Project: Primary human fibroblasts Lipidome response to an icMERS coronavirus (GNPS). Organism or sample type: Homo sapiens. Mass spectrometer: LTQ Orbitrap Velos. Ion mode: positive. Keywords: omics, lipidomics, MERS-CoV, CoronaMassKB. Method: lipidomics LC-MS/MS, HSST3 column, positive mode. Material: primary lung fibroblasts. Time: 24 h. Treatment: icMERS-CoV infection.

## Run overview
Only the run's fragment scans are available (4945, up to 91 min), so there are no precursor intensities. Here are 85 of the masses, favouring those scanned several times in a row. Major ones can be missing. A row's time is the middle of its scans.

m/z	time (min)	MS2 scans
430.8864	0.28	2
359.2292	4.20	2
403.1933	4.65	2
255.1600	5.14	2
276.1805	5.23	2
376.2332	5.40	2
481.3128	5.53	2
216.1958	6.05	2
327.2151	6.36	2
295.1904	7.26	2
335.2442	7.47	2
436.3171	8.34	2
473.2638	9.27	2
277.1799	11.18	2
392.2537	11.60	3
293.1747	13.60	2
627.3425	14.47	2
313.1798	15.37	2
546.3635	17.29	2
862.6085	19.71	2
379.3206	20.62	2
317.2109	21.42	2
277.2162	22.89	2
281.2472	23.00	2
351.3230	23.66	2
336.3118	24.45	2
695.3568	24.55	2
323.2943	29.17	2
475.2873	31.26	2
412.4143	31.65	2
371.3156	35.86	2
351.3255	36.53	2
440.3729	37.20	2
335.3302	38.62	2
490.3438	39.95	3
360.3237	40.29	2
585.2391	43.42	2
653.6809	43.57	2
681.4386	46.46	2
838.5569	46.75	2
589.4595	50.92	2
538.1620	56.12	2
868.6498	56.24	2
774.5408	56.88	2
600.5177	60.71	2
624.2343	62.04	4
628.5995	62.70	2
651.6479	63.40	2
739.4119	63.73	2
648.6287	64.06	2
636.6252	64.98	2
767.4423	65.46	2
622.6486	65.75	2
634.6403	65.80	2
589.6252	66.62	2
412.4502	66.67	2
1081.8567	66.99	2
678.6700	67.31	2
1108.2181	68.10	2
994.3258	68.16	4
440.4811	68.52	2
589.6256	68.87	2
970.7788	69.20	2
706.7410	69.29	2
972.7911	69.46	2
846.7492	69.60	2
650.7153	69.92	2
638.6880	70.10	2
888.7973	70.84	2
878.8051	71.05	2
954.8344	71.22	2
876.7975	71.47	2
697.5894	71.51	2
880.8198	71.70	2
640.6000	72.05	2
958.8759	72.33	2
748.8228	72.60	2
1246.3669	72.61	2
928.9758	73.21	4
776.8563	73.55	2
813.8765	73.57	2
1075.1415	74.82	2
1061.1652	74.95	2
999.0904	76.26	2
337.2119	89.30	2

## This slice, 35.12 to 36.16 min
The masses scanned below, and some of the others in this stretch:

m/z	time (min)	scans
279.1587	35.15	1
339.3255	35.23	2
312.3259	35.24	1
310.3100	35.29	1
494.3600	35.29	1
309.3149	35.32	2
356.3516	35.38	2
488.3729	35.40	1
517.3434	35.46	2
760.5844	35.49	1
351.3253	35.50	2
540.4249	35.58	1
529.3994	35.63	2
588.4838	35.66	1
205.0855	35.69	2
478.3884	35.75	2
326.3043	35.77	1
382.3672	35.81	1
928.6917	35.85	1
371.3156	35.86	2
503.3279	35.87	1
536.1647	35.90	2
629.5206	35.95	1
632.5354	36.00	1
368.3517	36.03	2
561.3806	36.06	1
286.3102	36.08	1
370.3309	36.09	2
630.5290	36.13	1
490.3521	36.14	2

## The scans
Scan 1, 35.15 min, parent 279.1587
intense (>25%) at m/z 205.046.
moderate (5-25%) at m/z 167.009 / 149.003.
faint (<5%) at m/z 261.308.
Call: Ion formula C16H23O4+; adduct and structure open. This scan alone may not settle the call. Much of the strong signal is not assigned to this ion.

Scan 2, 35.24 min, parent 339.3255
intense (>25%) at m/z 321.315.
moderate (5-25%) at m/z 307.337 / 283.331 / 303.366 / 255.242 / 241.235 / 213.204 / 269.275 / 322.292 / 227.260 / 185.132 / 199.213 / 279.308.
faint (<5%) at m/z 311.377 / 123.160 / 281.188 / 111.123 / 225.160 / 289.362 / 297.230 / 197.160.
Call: Tentatively the lipid FA 22:1 (C22H42O2, [M+H]+).

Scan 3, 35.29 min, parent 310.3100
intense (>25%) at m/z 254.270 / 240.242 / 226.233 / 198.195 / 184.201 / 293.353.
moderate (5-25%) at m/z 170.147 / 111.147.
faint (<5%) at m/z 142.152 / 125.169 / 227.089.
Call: Ion formula probably C20H40NO+.

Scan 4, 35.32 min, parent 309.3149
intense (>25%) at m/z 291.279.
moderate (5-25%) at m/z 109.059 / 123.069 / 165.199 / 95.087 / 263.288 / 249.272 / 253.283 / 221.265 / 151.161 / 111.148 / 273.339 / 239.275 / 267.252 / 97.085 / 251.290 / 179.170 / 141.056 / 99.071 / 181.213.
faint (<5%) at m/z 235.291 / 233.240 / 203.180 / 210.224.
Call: Ion formula C21H41O+; adduct and structure open. This scan alone may not settle the call.

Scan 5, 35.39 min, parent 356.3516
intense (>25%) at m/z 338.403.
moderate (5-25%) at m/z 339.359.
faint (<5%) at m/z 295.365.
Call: Ion formula C22H46NO2+; adduct and structure open. This scan alone may not settle the call. Much of the strong signal is not assigned to this ion.

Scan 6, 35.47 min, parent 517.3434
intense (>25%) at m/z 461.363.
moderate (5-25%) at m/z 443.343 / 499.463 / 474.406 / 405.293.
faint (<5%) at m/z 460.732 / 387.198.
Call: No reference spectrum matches. Tentative formulas, best first: C31H50O4P+ 0.12. Precursor loses C2H2O3 to 443.343.

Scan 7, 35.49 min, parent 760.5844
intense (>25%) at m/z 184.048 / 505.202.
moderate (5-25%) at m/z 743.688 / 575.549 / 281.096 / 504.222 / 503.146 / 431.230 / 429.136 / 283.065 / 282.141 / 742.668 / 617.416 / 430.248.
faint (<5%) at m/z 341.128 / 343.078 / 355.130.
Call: Ion formula probably C42H83NO8P+. Class: Glycerophospholipids.
Fragment ions: 575.549 C35H76O3P+; 617.416 C33H62O8P+

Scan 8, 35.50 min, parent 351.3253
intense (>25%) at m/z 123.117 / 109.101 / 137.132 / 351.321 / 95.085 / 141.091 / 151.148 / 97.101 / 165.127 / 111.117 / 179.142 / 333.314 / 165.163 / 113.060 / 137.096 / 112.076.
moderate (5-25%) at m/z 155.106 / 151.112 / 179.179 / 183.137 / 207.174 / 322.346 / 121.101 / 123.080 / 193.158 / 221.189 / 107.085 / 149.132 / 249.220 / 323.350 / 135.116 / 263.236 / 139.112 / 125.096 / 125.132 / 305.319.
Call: Ion C23H43O2+, likely [M+H]+ of C23H42O2; structure open.
Fragment ions: 95.085 C7H11+; 97.101 C7H13+; 107.085 C8H11+; 109.101 C8H13+; 111.117 C8H15+; 113.060 C6H9O2+; 121.101 C9H13+; 123.080 C8H11O+; 123.117 C9H15+; 125.096 C8H13O+; 125.132 C9H17+; 135.116 C10H15+; 137.096 C9H13O+; 137.132 C10H17+; 139.112 C9H15O+; 141.091 C8H13O2+; 149.132 C11H17+; 151.112 C10H15O+; 151.148 C11H19+; 155.106 C9H15O2+; 165.127 C11H17O+; 165.163 C12H21+; 179.142 C12H19O+; 179.179 C13H23+; 183.137 C11H19O2+; 193.158 C13H21O+; 207.174 C14H23O+; 221.189 C15H25O+; 249.220 C17H29O+; 263.236 C18H31O+; 305.319 C22H41+; 333.314 C23H41O+; 351.321 precursor

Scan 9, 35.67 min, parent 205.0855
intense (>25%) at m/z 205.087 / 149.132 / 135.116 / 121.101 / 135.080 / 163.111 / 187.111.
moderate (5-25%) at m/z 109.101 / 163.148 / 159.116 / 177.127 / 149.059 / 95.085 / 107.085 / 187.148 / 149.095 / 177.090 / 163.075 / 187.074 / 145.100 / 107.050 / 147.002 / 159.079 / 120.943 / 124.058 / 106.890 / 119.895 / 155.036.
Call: Ion formula C12H13O3+; adduct and structure open.

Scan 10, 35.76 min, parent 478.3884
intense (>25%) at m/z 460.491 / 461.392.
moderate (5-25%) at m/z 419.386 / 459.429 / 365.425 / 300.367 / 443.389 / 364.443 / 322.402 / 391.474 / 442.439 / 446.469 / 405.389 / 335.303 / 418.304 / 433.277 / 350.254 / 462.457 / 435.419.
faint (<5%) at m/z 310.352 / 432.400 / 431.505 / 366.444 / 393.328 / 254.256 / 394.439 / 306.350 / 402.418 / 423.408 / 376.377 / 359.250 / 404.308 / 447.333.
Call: Ion formula probably C29H52NO4+.

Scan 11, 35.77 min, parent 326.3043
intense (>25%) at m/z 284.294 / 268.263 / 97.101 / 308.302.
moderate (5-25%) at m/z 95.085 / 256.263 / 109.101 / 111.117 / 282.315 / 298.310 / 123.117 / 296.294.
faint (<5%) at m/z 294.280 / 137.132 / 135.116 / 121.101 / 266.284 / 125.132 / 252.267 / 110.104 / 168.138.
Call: Ion C20H40NO2+, likely [M+H]+ of C20H39NO2; structure open.
Fragment ions: 95.085 C7H11+; 97.101 C7H13+; 109.101 C8H13+; 111.117 C8H15+; 123.117 C9H15+; 135.116 C10H15+; 137.132 C10H17+; 256.263 C16H34NO+; 268.263 C17H34NO+; 282.315 C19H40N+; 284.294 C18H38NO+; 294.280 C19H36NO+; 296.294 C19H38NO+; 298.310 C19H40NO+

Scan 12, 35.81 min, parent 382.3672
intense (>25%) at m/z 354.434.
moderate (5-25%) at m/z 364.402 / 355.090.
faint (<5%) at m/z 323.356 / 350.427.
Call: Ion formula C24H48NO2+; adduct and structure open. This scan alone may not settle the call. Much of the strong signal is not assigned to this ion.

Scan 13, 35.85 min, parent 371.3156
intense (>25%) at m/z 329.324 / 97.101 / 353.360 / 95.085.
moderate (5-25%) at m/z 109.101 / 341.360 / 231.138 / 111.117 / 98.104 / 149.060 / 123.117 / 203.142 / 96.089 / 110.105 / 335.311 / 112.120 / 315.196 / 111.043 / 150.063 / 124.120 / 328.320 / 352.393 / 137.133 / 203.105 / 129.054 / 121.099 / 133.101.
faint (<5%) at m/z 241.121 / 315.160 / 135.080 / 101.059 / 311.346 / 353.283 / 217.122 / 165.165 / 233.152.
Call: Ion formula probably C22H43O4+. This scan alone may not settle the call.

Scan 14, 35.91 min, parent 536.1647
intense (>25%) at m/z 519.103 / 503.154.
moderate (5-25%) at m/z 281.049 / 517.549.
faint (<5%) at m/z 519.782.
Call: Likely siloxane background ion. This scan alone may not settle the call.

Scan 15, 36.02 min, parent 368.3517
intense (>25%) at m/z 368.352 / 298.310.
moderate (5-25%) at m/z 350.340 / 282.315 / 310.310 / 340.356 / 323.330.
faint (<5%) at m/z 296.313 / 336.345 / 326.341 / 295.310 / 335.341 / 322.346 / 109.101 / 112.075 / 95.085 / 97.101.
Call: Ion formula probably C23H46NO2+. This scan alone may not settle the call.
Fragment ions: 282.315 C19H40N+; 298.310 C19H40NO+; 310.310 C20H40NO+; 322.346 C22H44N+; 323.330 C22H43O+; 326.341 C21H44NO+; 340.356 C22H46NO+; 350.340 C23H44NO+; 368.352 precursor

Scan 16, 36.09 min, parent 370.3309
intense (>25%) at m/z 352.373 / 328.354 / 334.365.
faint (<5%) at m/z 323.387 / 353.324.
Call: Ion formula probably C22H44NO3+. Much of the strong signal is not assigned to this ion.

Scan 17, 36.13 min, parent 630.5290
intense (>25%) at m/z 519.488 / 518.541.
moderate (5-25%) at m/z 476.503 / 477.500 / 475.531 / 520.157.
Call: Likely inorganic or metal-containing ion. This scan alone may not settle the call.

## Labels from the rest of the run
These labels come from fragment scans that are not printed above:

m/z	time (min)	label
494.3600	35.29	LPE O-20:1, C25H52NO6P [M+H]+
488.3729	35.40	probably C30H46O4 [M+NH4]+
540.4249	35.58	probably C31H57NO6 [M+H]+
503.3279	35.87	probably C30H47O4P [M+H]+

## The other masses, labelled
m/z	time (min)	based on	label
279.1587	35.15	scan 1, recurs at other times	probably C16H23O4+ (the spectrum may be mixed) (perhaps background, or a peak's tail)
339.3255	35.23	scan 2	tentatively FA 22:1, C22H42O2 [M+H]+
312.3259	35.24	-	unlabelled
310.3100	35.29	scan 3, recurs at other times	tentatively C20H40NO+ (perhaps background, or a peak's tail)
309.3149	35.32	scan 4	probably C21H41O+
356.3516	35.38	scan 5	probably C22H46NO2+ (the spectrum may be mixed)
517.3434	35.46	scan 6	unlabelled
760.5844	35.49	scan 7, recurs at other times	tentatively C42H83NO8P+ (perhaps background, or a peak's tail)
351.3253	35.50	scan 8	probably C23H42O2 [M+H]+
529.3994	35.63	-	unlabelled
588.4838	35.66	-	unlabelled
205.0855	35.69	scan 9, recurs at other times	probably C12H13O3+ (perhaps background, or a peak's tail)
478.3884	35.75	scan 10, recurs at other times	tentatively C29H52NO4+ (perhaps background, or a peak's tail)
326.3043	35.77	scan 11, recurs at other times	probably C20H39NO2 [M+H]+ (perhaps background, or a peak's tail)
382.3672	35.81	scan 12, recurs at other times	probably C24H48NO2+ (the spectrum may be mixed) (perhaps background, or a peak's tail)
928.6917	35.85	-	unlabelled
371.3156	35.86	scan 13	tentatively C22H43O4+
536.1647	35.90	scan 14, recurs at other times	probably a siloxane background ion (perhaps background, or a peak's tail)
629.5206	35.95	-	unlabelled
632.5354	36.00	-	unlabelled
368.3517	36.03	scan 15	tentatively C23H46NO2+
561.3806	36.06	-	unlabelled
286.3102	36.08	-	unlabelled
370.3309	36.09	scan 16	tentatively C22H44NO3+ (the spectrum may be mixed)
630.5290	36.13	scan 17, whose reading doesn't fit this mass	unlabelled
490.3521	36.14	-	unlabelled